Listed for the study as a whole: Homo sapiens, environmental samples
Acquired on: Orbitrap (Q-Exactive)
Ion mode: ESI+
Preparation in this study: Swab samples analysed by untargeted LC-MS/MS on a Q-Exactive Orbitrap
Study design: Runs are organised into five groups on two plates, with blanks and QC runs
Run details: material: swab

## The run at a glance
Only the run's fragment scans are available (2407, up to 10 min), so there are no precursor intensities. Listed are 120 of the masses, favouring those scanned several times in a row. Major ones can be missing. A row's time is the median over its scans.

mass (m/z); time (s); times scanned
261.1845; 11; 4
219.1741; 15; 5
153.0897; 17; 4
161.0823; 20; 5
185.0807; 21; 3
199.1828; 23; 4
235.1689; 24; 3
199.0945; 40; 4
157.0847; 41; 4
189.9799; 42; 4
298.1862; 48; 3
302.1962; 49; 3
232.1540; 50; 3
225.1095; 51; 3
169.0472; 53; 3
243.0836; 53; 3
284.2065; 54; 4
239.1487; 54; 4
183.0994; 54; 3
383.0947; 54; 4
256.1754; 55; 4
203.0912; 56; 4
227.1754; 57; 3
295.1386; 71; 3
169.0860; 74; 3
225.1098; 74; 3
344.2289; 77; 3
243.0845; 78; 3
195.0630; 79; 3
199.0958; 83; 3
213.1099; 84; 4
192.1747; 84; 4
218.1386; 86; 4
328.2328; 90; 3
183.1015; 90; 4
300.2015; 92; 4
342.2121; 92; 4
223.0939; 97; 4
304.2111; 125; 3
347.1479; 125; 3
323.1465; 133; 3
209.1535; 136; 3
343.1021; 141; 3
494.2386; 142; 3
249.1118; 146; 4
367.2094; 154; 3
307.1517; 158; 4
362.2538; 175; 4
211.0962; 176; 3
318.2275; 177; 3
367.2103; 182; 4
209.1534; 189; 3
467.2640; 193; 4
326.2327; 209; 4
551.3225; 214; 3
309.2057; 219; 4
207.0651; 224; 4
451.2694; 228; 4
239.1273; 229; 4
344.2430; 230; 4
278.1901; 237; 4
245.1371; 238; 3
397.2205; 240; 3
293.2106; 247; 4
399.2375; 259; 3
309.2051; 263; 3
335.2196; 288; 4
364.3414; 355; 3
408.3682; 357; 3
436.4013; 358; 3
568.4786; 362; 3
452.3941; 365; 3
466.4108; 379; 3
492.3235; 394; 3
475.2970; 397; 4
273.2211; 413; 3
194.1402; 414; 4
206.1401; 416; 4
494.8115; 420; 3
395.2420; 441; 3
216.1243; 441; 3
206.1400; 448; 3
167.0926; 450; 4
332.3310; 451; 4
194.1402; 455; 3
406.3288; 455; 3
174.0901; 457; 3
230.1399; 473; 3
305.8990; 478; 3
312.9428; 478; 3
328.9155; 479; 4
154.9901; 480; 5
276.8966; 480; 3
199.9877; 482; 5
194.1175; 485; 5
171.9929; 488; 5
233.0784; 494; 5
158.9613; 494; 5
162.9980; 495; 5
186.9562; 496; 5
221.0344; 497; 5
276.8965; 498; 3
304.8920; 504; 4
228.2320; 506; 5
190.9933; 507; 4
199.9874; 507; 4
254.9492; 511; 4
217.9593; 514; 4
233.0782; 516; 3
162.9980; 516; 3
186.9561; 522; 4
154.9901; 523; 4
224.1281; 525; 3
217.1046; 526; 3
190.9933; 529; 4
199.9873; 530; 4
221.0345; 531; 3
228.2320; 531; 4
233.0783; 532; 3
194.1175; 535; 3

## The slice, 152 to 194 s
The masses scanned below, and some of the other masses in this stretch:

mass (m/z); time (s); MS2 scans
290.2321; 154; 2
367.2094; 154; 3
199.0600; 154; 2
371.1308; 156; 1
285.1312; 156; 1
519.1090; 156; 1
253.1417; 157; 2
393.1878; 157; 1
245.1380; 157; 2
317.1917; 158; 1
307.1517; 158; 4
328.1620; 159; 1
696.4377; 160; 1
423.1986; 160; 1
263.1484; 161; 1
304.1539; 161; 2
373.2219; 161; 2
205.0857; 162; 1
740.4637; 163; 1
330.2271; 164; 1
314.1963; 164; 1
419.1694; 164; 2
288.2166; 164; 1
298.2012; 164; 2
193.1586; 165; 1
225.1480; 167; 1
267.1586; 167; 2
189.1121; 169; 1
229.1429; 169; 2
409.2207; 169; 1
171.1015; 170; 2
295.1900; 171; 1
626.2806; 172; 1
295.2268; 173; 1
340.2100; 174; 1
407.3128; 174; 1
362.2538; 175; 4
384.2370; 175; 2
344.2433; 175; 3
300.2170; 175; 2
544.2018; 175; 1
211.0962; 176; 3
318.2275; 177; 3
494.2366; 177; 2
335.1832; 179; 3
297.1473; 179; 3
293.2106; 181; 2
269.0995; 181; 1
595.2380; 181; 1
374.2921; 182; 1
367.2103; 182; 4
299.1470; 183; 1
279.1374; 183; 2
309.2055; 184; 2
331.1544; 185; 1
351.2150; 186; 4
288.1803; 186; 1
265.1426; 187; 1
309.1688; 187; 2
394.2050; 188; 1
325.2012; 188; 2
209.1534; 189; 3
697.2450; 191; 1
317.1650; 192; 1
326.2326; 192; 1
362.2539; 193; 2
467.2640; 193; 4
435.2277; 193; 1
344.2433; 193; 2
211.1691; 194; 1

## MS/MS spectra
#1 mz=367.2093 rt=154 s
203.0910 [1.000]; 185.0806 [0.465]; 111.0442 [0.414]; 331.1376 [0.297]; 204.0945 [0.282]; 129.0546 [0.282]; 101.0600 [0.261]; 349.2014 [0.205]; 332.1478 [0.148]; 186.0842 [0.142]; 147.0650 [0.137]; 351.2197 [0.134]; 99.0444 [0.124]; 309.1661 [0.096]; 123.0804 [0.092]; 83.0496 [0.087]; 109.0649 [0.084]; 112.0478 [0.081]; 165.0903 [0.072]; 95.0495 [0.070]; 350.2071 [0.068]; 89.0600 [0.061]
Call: Low-mass fragments fit 111.0442 C6H7O2+, 109.0649 C7H9O+, 101.0600 C5H9O2+, 99.0444 C5H7O2+, 95.0495 C6H7O+, 89.0600 C4H9O2+, 83.0496 C5H7O+. Ranked ion formulas (unconfirmed): C20H31O6+ 0.47. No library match.

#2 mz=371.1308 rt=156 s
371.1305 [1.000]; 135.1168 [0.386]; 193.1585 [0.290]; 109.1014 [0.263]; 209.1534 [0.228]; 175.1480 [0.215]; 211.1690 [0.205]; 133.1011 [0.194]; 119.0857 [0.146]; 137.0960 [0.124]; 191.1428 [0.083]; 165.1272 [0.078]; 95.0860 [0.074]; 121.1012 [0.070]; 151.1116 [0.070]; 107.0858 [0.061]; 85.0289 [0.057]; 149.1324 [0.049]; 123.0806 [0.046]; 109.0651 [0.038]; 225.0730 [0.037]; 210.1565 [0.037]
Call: Best ion formula, uncertain: C15H24NaO9+. (p = 0.59).
Annotated peaks:
  85.0289 C4H5O2+
  95.0860 C7H11+
  107.0858 C8H11+
  109.0651 C7H9O+
  109.1014 C8H13+
  119.0857 C9H11+
  121.1012 C9H13+
  133.1011 C10H13+
  135.1168 C10H15+
  137.0960 C9H13O+
  149.1324 C11H17+
  151.1116 C10H15O+
  165.1272 C11H17O+
  175.1480 C13H19+
  191.1428 C13H19O+
  209.1534 C13H21O2+
  225.0730 C9H14NaO5+
  371.1305 C15H24NaO9+ precursor

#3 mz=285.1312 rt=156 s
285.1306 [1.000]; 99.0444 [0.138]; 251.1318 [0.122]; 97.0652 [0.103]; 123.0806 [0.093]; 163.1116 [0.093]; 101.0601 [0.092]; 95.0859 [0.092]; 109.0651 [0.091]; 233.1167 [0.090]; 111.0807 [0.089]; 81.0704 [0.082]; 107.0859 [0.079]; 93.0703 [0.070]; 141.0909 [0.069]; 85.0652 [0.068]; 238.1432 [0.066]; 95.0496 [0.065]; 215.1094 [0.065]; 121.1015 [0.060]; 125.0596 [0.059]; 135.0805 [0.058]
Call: Best ion formula, uncertain: C12H22NaO6+. This scan alone may not settle the call. (p = 0.65).
Annotated peaks:
  81.0704 C6H9+
  85.0652 C5H9O+
  93.0703 C7H9+
  95.0496 C6H7O+
  95.0859 C7H11+
  97.0652 C6H9O+
  99.0444 C5H7O2+
  101.0601 C5H9O2+
  107.0859 C8H11+
  109.0651 C7H9O+
  111.0807 C7H11O+
  121.1015 C9H13+
  125.0596 C7H9O2+
  135.0805 C9H11O+
  141.0909 C8H13O2+
  163.1116 C11H15O+
  285.1306 C12H22NaO6+ precursor

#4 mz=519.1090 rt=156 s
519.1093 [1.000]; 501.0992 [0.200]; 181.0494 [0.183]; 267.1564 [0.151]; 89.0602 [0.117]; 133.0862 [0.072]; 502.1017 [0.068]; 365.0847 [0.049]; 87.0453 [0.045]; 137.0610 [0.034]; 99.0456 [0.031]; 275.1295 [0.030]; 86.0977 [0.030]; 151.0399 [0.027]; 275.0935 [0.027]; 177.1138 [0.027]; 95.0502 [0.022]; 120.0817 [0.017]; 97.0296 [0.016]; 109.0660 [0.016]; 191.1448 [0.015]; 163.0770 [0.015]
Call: Losses from the precursor: H2O to 501.0992. Low-mass fragments fit 133.0862 C6H13O3+, 120.0817 C8H10N+, 89.0602 C4H9O2+. Possible markers: 133.0862 (polyethylene glycol unit), 89.0602 (polyethylene glycol unit). No formula scored well. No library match.

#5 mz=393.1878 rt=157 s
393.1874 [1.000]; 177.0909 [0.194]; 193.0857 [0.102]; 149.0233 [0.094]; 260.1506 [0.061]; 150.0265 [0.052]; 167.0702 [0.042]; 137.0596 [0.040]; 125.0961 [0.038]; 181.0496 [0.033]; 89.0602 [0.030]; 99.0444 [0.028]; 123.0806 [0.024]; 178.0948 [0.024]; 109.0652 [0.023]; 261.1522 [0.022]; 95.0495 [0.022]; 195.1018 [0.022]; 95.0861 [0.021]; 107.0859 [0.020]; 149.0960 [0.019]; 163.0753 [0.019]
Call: Best ion formula, uncertain: C19H30NaO7+. This scan alone may not settle the call. (p = 0.79).
Annotated peaks:
  89.0602 C4H9O2+
  95.0495 C6H7O+
  95.0861 C7H11+
  99.0444 C5H7O2+
  107.0859 C8H11+
  109.0652 C7H9O+
  137.0596 C8H9O2+
  149.0233 C8H5O3+
  149.0960 C10H13O+
  163.0753 C10H11O2+
  167.0702 C9H11O3+
  177.0909 C11H13O2+
  181.0496 C9H9O4+
  193.0857 C11H13O3+
  195.1018 C11H15O3+
  393.1874 C19H30NaO7+ precursor

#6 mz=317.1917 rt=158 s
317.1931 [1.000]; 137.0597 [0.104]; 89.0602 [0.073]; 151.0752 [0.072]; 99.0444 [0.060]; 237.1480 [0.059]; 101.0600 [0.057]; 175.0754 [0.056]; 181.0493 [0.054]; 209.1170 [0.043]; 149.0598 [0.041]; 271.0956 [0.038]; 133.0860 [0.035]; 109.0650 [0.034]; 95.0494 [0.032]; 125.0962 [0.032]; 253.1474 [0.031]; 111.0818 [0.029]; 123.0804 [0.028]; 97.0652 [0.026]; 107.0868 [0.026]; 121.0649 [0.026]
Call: Low-mass fragments fit 133.0860 C6H13O3+, 121.0649 C8H9O+, 109.0650 C7H9O+, 101.0600 C5H9O2+, 99.0444 C5H7O2+, 97.0652 C6H9O+, 95.0494 C6H7O+, 89.0602 C4H9O2+. Possible markers: 133.0860 (polyethylene glycol unit), 89.0602 (polyethylene glycol unit). No formula scored well. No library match.

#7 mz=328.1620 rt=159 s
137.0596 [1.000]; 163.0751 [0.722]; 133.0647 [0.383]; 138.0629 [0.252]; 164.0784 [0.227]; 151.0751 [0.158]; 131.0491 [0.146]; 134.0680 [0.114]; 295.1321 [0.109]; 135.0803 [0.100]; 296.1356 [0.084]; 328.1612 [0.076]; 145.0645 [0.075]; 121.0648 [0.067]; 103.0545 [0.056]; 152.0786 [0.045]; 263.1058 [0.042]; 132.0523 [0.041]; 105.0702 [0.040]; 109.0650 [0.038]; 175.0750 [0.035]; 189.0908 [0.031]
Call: Low-mass fragments fit 121.0648 C8H9O+, 103.0545 C8H7+. No formula scored well. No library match.

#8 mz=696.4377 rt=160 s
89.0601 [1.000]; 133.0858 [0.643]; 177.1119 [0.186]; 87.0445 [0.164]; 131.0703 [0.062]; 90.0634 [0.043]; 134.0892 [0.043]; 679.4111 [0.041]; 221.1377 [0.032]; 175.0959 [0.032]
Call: [M+NH4]+ of C30H62O16, probably HO-PEG15-OH, OCCOCCOCCOCCOCCOCCOCCOCCOCCOCCOCCOCCOCCOCCOCCO. (p = 0.89). Likely class: Organooxygen compounds.
Chance of each structure for C30H62O16 [M+NH4]+:
  HO-PEG15-OH, OCCOCCOCCOCCOCCOCCOCCOCCOCCOCCOCCOCCOCCOCCOCCO: 0.89
  none of these: 0.11
Annotated peaks:
  87.0445 C4H7O2+
  89.0601 C4H9O2+
  131.0703 C6H11O3+
  133.0858 C6H13O3+
  177.1119 C8H17O4+
  679.4111 C30H63O16+ (NH3 lost)

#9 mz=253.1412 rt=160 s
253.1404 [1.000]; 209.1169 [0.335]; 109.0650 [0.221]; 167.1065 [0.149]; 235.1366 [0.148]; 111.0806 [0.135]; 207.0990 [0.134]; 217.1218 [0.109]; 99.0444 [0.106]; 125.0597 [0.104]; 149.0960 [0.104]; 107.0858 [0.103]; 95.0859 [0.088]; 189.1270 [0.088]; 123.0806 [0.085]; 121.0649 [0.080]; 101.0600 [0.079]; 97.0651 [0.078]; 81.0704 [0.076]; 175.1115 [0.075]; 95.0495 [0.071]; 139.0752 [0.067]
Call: Best ion formula, uncertain: C12H22NaO4+. The call may need more than this one scan. (p = 0.63).
Annotated peaks:
  81.0704 C6H9+
  95.0495 C6H7O+
  95.0859 C7H11+
  97.0651 C6H9O+
  99.0444 C5H7O2+
  101.0600 C5H9O2+
  107.0858 C8H11+
  109.0650 C7H9O+
  111.0806 C7H11O+
  121.0649 C8H9O+
  125.0597 C7H9O2+
  139.0752 C8H11O2+
  149.0960 C10H13O+
  167.1065 C10H15O2+
  175.1115 C12H15O+
  207.0990 C10H16NaO3+ (C2H6O lost)
  253.1404 C12H22NaO4+ precursor

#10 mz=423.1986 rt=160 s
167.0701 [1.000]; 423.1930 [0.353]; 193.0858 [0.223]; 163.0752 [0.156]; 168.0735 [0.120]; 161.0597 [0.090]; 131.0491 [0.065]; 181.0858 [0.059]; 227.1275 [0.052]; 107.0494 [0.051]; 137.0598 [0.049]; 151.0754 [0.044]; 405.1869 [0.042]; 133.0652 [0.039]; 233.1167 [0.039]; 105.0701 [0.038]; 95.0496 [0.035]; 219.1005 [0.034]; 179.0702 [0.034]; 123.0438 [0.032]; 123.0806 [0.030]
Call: [M+H]+ of C22H30O8; best candidate, uncertain: 5,5'-Dimethoxysecoisolariciresinol, COc1cc(CC(CO)C(CO)Cc2cc(OC)c(O)c(OC)c2)cc(OC)c1O. (p = 0.54). Likely class: Dibenzylbutane lignans.
Chance of each structure for C22H30O8 [M+H]+:
  5,5'-Dimethoxysecoisolariciresinol, COc1cc(CC(CO)C(CO)Cc2cc(OC)c(O)c(OC)c2)cc(OC)c1O: 0.54
  COc1cc(CC(O)C(O)CC(O)CCc2cc(OC)c(O)c(OC)c2)ccc1O: 0.04
  none of these: 0.42
Annotated peaks:
  107.0494 C7H7O+
  131.0491 C9H7O+
  137.0598 C8H9O2+
  151.0754 C9H11O2+
  161.0597 C10H9O2+
  163.0752 C10H11O2+
  167.0701 C9H11O3+
  181.0858 C10H13O3+
  193.0858 C11H13O3+
  227.1275 C12H19O4+

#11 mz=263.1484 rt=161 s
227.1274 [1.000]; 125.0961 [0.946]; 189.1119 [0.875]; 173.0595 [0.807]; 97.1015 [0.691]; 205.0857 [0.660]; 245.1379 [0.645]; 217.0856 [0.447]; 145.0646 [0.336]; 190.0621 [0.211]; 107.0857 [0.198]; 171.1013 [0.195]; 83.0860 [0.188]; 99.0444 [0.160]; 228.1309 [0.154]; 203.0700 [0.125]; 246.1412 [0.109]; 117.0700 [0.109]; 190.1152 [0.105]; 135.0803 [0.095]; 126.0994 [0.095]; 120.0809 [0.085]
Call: A weak lead: MG 9:1;O2, C12H22O6, [M+H]+. (p = 0.68).
Annotated peaks:
  83.0860 C6H11+
  97.1015 C7H13+
  99.0444 C5H7O2+
  107.0857 C8H11+
  117.0700 C9H9+
  135.0803 C9H11O+
  145.0646 C10H9O+
  171.1013 C9H15O3+ (C3H8O3 lost)
  189.1119 C9H17O4+ (C3H6O2 lost)
  227.1274 C12H19O4+ (2 H2O lost)
  245.1379 C12H21O5+ (H2O lost)

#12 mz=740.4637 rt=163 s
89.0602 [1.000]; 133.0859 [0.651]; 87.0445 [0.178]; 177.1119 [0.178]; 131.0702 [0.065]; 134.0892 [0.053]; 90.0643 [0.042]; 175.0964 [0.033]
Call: [M+NH4]+ of C32H66O17, probably HO-PEG16-OH, OCCOCCOCCOCCOCCOCCOCCOCCOCCOCCOCCOCCOCCOCCOCCOCCO. (p = 0.84). Likely class: Organooxygen compounds.
Chance of each structure for C32H66O17 [M+NH4]+:
  HO-PEG16-OH, OCCOCCOCCOCCOCCOCCOCCOCCOCCOCCOCCOCCOCCOCCOCCOCCO: 0.84
  none of these: 0.16
Annotated peaks:
  87.0445 C4H7O2+
  89.0602 C4H9O2+
  131.0702 C6H11O3+
  133.0859 C6H13O3+
  177.1119 C8H17O4+

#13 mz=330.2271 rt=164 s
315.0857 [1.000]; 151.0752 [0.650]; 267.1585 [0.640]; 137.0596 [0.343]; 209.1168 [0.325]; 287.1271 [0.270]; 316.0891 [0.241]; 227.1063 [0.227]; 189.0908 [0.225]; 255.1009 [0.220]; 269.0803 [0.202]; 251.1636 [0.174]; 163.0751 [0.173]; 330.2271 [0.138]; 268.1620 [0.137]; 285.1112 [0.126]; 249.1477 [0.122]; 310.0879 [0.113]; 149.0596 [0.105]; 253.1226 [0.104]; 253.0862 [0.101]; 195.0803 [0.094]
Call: Ion C17H32NO5+, likely [M+NH4]+ of C17H28O5; structure open. Some main peaks are unassigned, so the spectrum may be mixed.

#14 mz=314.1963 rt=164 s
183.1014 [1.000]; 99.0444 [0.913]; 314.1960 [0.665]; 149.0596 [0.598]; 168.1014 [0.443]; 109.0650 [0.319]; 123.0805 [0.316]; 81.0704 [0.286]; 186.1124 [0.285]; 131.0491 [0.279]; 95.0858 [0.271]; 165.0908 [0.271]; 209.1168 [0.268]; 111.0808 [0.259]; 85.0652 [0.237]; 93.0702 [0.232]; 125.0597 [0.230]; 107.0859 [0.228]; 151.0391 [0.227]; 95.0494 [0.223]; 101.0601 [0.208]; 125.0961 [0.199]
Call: Best ion formula, uncertain: C16H28NO5+. (p = 0.81).
Annotated peaks:
  81.0704 C6H9+
  85.0652 C5H9O+
  93.0702 C7H9+
  95.0494 C6H7O+
  95.0858 C7H11+
  99.0444 C5H7O2+
  101.0601 C5H9O2+
  107.0859 C8H11+
  109.0650 C7H9O+
  111.0808 C7H11O+
  125.0597 C7H9O2+
  131.0491 C9H7O+
  149.0596 C9H9O2+
  151.0391 C8H7O3+
  165.0908 C10H13O2+
  168.1014 C9H14NO2+
  183.1014 C10H15O3+
  186.1124 C9H16NO3+
  209.1168 C12H17O3+
  314.1960 C16H28NO5+ precursor

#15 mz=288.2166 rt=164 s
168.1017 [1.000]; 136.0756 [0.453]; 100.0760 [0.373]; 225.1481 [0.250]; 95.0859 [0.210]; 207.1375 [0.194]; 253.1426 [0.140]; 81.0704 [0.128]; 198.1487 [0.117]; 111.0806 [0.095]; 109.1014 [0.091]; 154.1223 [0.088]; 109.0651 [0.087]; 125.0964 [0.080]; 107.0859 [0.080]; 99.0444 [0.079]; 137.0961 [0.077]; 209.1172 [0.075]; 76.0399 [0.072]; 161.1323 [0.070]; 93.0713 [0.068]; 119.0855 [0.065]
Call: Best ion formula, uncertain: C15H30NO4+. (p = 0.83).
Annotated peaks:
  76.0399 C2H6NO2+
  81.0704 C6H9+
  95.0859 C7H11+
  99.0444 C5H7O2+
  100.0760 C5H10NO+
  107.0859 C8H11+
  109.0651 C7H9O+
  109.1014 C8H13+
  111.0806 C7H11O+
  119.0855 C9H11+
  136.0756 C8H10NO+
  137.0961 C9H13O+
  154.1223 C9H16NO+
  161.1323 C12H17+
  198.1487 C11H20NO2+ (C4H10O2 lost)
  207.1375 C13H19O2+
  225.1481 C13H21O3+

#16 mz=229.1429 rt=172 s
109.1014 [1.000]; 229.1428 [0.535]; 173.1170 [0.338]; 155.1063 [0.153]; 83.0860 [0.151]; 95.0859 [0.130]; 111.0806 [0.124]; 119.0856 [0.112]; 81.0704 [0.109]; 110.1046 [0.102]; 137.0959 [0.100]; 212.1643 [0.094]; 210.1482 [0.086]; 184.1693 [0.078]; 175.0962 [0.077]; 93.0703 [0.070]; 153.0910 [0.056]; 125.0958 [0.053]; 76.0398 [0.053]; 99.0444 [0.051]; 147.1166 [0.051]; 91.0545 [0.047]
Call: Ion C12H21O4+, likely [M+H]+ of C12H20O4; structure open. (p = 0.88).
Annotated peaks:
  81.0704 C6H9+
  83.0860 C6H11+
  91.0545 C7H7+
  93.0703 C7H9+
  95.0859 C7H11+
  99.0444 C5H7O2+
  109.1014 C8H13+
  111.0806 C7H11O+
  119.0856 C9H11+
  137.0959 C9H13O+ (C3H8O3 lost)
  147.1166 C11H15+
  153.0910 C9H13O2+ (C3H8O2 lost)
  155.1063 C9H15O2+ (C3H6O2 lost)
  173.1170 C9H17O3+ (C3H4O lost)
  175.0962 C8H15O4+ (C4H6 lost)
  229.1428 C12H21O4+ precursor

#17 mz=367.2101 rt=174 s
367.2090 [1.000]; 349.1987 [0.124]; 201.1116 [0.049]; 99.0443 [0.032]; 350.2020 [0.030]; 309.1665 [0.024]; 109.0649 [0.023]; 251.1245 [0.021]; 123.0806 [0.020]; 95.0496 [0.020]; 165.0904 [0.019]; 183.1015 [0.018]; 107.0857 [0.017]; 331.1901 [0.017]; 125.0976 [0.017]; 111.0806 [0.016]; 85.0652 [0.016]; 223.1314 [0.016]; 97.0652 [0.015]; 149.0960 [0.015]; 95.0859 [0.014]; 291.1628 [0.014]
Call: Losses from the precursor: 2 H2O to 331.1901. Low-mass fragments fit 111.0806 C7H11O+, 109.0649 C7H9O+, 107.0857 C8H11+, 99.0443 C5H7O2+, 97.0652 C6H9O+, 95.0859 C7H11+, 95.0496 C6H7O+, 85.0652 C5H9O+. No formula scored well. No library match.

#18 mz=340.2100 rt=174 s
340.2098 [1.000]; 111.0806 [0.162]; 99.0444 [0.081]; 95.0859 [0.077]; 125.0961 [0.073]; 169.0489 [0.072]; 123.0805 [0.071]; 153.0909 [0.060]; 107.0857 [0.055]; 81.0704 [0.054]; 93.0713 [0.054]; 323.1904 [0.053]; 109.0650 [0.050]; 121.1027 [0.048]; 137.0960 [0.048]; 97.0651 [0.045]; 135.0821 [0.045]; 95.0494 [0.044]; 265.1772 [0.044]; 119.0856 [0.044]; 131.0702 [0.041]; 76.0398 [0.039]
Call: Best ion formula, uncertain: C16H31NNaO5+. Another ion of the same compound would help confirm this. (p = 0.72).
Annotated peaks:
  76.0398 C2H6NO2+
  81.0704 C6H9+
  95.0494 C6H7O+
  95.0859 C7H11+
  97.0651 C6H9O+
  99.0444 C5H7O2+
  107.0857 C8H11+
  109.0650 C7H9O+
  111.0806 C7H11O+
  119.0856 C9H11+
  131.0702 C6H11O3+
  137.0960 C9H13O+
  153.0909 C9H13O2+
  169.0489 C8H9O4+
  265.1772 C14H26NaO3+ (C2H5NO2 lost)
  340.2098 C16H31NNaO5+ precursor

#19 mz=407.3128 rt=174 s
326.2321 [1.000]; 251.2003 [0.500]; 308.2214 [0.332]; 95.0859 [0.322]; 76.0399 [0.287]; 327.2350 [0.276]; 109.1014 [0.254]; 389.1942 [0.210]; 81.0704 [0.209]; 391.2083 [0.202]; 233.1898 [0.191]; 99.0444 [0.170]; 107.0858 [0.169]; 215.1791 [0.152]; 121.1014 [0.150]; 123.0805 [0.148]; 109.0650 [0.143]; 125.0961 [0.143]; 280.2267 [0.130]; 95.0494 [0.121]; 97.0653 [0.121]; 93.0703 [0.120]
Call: Low-mass fragments fit 121.1014 C9H13+, 109.1014 C8H13+, 109.0650 C7H9O+, 107.0858 C8H11+, 99.0444 C5H7O2+, 97.0653 C6H9O+, 95.0859 C7H11+, 95.0494 C6H7O+, 93.0703 C7H9+, 81.0704 C6H9+, 76.0399 C2H6NO2+. No formula scored well. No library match.

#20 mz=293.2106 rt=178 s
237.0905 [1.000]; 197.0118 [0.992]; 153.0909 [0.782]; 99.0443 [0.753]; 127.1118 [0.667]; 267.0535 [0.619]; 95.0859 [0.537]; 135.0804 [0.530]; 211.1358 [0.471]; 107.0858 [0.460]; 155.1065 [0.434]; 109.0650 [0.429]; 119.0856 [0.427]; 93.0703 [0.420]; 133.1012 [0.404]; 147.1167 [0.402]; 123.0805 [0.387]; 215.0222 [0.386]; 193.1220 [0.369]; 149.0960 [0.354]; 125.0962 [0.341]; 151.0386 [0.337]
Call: Ion C18H29O3+, likely [M+H]+ of C18H28O3; structure open. (p = 0.92).
Annotated peaks:
  93.0703 C7H9+
  95.0859 C7H11+
  99.0443 C5H7O2+
  107.0858 C8H11+
  109.0650 C7H9O+
  119.0856 C9H11+
  127.1118 C8H15O+
  133.1012 C10H13+
  135.0804 C9H11O+
  147.1167 C11H15+
  149.0960 C10H13O+
  151.0386 C8H7O3+
  153.0909 C9H13O2+
  155.1065 C9H15O2+
  193.1220 C12H17O2+

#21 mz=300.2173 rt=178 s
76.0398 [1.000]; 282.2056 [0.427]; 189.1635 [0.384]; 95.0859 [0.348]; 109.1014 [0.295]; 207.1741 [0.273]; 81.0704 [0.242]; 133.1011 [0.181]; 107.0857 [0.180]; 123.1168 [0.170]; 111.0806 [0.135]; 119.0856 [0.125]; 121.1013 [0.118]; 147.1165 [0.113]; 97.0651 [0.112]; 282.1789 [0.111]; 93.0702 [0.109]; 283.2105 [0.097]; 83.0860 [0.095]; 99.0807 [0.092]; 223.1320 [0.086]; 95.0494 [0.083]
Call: A weak lead: FA 14:1;O amide of glycine, C16H29NO4, [M+H]+. (p = 0.58).
Annotated peaks:
  76.0398 C2H6NO2+
  81.0704 C6H9+
  83.0860 C6H11+
  93.0702 C7H9+
  95.0494 C6H7O+
  95.0859 C7H11+
  97.0651 C6H9O+
  99.0807 C6H11O+
  107.0857 C8H11+
  109.1014 C8H13+
  111.0806 C7H11O+
  119.0856 C9H11+
  121.1013 C9H13+
  123.1168 C9H15+
  133.1011 C10H13+
  147.1165 C11H15+
  189.1635 C14H21+
  207.1741 C14H23O+ (C2H7NO3 lost)
  282.2056 C16H28NO3+ (H2O lost)

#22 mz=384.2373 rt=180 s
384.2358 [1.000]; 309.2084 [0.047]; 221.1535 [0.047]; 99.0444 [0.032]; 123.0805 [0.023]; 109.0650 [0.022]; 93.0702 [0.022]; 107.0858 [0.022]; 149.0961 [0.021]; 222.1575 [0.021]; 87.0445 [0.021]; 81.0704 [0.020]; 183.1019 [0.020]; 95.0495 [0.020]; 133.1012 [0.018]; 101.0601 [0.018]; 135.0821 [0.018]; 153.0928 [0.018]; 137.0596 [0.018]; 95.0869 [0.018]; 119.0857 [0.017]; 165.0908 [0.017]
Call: Best ion formula, uncertain: C18H35NNaO6+. Another ion of the same compound would help confirm this. (p = 0.78).
Annotated peaks:
  81.0704 C6H9+
  87.0445 C4H7O2+
  93.0702 C7H9+
  95.0495 C6H7O+
  99.0444 C5H7O2+
  101.0601 C5H9O2+
  107.0858 C8H11+
  109.0650 C7H9O+
  119.0857 C9H11+
  133.1012 C10H13+
  137.0596 C8H9O2+
  149.0961 C10H13O+
  165.0908 C10H13O2+
  183.1019 C10H15O3+
  384.2358 C18H35NNaO6+ precursor

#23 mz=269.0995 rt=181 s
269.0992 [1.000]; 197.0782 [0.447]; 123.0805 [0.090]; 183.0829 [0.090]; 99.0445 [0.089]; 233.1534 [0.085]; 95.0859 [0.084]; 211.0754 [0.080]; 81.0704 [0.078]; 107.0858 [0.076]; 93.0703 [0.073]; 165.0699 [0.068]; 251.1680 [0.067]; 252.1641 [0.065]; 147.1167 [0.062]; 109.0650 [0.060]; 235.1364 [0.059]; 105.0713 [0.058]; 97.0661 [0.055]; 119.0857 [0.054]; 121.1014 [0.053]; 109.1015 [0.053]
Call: Best ion formula, uncertain: C11H18NaO6+. Another ion of the same compound would help confirm this. (p = 0.68).
Annotated peaks:
  81.0704 C6H9+
  93.0703 C7H9+
  95.0859 C7H11+
  99.0445 C5H7O2+
  107.0858 C8H11+
  109.0650 C7H9O+
  109.1015 C8H13+
  119.0857 C9H11+
  121.1014 C9H13+
  197.0782 C8H14NaO4+ (C3H4O2 lost)
  269.0992 C11H18NaO6+ precursor

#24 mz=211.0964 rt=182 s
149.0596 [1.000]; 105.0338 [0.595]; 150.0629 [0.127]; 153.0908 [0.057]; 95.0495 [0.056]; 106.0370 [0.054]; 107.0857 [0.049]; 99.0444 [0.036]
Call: [M+H]+ of C11H14O4, probably 2-(2-Hydroxyethoxy)ethyl benzoate, O=C(OCCOCCO)c1ccccc1. (p = 0.74). Likely class: Benzene and substituted derivatives.
Chance of each structure for C11H14O4 [M+H]+:
  2-(2-Hydroxyethoxy)ethyl benzoate, O=C(OCCOCCO)c1ccccc1: 0.74
  none of these: 0.26
Annotated peaks:
  95.0495 C6H7O+
  105.0338 C7H5O+ benzoyl
  107.0857 C8H11+
  149.0596 C9H9O2+ (C2H6O2 lost)
  153.0908 C9H13O2+ (C2H2O2 lost)

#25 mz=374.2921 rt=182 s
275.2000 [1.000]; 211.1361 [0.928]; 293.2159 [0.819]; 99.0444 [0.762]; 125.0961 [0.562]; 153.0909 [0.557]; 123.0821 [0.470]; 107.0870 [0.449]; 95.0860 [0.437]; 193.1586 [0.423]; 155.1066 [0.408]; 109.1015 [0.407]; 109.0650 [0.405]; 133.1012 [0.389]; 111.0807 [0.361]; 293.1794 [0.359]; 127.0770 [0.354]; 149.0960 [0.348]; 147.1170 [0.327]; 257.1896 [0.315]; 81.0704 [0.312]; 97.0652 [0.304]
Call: Low-mass fragments fit 147.1170 C11H15+, 133.1012 C10H13+, 111.0807 C7H11O+, 109.1015 C8H13+, 109.0650 C7H9O+, 99.0444 C5H7O2+, 97.0652 C6H9O+, 95.0860 C7H11+, 81.0704 C6H9+. No formula scored well. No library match.

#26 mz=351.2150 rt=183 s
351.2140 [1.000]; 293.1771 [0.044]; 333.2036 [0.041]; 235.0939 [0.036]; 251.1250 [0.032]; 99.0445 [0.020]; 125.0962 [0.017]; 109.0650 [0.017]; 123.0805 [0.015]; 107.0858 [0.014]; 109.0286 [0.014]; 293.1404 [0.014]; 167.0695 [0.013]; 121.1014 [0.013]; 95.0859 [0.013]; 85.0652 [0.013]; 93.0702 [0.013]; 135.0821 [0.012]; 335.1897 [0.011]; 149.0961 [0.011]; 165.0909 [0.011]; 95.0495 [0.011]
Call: Best ion formula, uncertain: C18H32NaO5+. (p = 0.56).
Annotated peaks:
  85.0652 C5H9O+
  93.0702 C7H9+
  95.0495 C6H7O+
  95.0859 C7H11+
  99.0445 C5H7O2+
  107.0858 C8H11+
  109.0286 C6H5O2+
  109.0650 C7H9O+
  121.1014 C9H13+
  149.0961 C10H13O+
  165.0909 C10H13O2+
  167.0695 C9H11O3+
  235.0939 C11H16NaO4+
  251.1250 C12H20NaO4+
  333.2036 C18H30NaO4+ (H2O lost)
  351.2140 C18H32NaO5+ precursor

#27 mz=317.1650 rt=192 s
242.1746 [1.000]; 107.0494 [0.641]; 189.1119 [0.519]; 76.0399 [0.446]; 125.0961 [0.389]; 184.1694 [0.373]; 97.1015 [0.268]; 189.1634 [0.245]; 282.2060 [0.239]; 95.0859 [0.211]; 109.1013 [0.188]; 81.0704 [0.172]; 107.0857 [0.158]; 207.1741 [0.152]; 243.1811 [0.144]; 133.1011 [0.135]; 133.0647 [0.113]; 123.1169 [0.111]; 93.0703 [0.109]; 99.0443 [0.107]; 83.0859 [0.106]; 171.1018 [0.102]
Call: Low-mass fragments fit 133.1011 C10H13+, 123.1169 C9H15+, 109.1013 C8H13+, 107.0857 C8H11+, 107.0494 C7H7O+, 99.0443 C5H7O2+, 97.1015 C7H13+, 95.0859 C7H11+, 93.0703 C7H9+, 83.0859 C6H11+, 81.0704 C6H9+, 76.0399 C2H6NO2+. No formula scored well. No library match.

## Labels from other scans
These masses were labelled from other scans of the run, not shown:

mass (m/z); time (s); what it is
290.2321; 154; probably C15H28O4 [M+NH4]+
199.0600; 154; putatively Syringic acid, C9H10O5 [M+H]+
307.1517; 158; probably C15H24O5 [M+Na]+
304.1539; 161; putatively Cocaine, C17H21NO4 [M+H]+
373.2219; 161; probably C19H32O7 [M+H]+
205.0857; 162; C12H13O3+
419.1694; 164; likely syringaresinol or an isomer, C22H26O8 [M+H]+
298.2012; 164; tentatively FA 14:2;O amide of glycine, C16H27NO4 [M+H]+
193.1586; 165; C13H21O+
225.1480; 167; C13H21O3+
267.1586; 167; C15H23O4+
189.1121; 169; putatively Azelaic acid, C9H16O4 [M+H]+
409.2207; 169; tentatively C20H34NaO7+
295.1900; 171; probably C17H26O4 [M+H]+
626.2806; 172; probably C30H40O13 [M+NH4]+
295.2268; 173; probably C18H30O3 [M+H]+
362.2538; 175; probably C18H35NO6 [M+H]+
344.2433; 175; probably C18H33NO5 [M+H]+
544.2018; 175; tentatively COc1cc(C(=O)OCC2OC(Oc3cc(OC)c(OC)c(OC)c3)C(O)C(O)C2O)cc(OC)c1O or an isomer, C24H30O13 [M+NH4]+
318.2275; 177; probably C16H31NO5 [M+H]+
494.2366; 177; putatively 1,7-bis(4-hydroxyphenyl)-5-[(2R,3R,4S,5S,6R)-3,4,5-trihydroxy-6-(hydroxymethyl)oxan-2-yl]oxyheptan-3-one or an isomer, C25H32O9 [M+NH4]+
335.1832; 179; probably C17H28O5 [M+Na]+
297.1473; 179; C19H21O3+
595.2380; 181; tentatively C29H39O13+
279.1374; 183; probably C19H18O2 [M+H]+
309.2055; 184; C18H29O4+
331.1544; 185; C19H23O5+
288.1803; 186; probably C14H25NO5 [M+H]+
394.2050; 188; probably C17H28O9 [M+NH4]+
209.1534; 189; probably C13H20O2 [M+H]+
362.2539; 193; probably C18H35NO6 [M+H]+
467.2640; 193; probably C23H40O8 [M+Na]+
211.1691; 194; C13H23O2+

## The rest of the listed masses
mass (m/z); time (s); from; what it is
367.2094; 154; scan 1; unassigned
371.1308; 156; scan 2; tentatively C15H24NaO9+
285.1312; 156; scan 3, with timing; probably [M+Na]+ of the molecule that gives 263.1484 (tentatively MG 9:1;O2)
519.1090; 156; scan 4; unassigned
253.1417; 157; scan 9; tentatively C12H22NaO4+
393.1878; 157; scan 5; tentatively C19H30NaO7+
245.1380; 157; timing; probably [M+H-H2O]+ of the molecule that gives 263.1484 (tentatively MG 9:1;O2)
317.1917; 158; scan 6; unassigned
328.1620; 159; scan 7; unassigned
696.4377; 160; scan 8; likely HO-PEG15-OH, C30H62O16 [M+NH4]+, usually a lab contaminant
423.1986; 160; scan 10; tentatively 5,5'-Dimethoxysecoisolariciresinol, C22H30O8 [M+H]+
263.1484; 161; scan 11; tentatively MG 9:1;O2, C12H22O6 [M+H]+
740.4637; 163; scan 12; likely HO-PEG16-OH, C32H66O17 [M+NH4]+, usually a lab contaminant
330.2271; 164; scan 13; probably C17H28O5 [M+NH4]+ (the spectrum may be mixed)
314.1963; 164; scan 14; tentatively C16H28NO5+
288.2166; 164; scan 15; tentatively C15H30NO4+
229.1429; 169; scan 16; probably C12H20O4 [M+H]+
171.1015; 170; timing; probably [M+H-H2O]+ of the molecule that gives 189.1121 (putatively Azelaic acid)
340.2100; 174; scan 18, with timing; probably [M+Na]+ of the molecule that gives 318.2275 (C16H31NO5)
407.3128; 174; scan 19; unassigned
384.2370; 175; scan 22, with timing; probably [M+Na]+ of the molecule that gives 362.2538 (C18H35NO6)
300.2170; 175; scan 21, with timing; tentatively FA 14:1;O amide of glycine, C16H29NO4 [M+H]+, though it may just be [M+H-H2O]+ of the molecule that gives 318.2275 (C16H31NO5)
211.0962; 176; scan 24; likely 2-(2-Hydroxyethoxy)ethyl benzoate, C11H14O4 [M+H]+, usually a lab contaminant
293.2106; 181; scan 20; probably C18H28O3 [M+H]+
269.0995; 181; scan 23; tentatively C11H18NaO6+
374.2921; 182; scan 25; unassigned
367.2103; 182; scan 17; unassigned
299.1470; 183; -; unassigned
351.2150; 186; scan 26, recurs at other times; tentatively C18H32NaO5+ (perhaps background, or a peak's tail)
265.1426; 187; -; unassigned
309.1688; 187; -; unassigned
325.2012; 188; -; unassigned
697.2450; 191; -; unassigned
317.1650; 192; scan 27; unassigned
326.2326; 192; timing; probably [M+H-2H2O]+ of the molecule that gives 362.2539 (C18H35NO6)
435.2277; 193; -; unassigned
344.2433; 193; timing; probably [M+H-H2O]+ of the molecule that gives 362.2539 (C18H35NO6)

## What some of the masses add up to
- At 161 s, 3 masses probably come from one molecule, tentatively MG 9:1;O2 (C12H22O6): 263.1484 [M+H]+, 285.1312 [M+Na]+ and 245.1380 [M+H-H2O]+.
- At 169 s, 2 masses probably come from one molecule, putatively Azelaic acid (C9H16O4): 189.1121 [M+H]+ and 171.1015 [M+H-H2O]+.
- At 175 s, 2 masses probably come from one molecule, C18H35NO6: 362.2538 [M+H]+ and 384.2370 [M+Na]+.
- At 177 s, 2 masses probably come from one molecule, C16H31NO5: 318.2275 [M+H]+ and 340.2100 [M+Na]+.
- At 193 s, 3 masses probably come from one molecule, C18H35NO6: 362.2539 [M+H]+, 344.2433 [M+H-H2O]+ and 326.2326 [M+H-2H2O]+.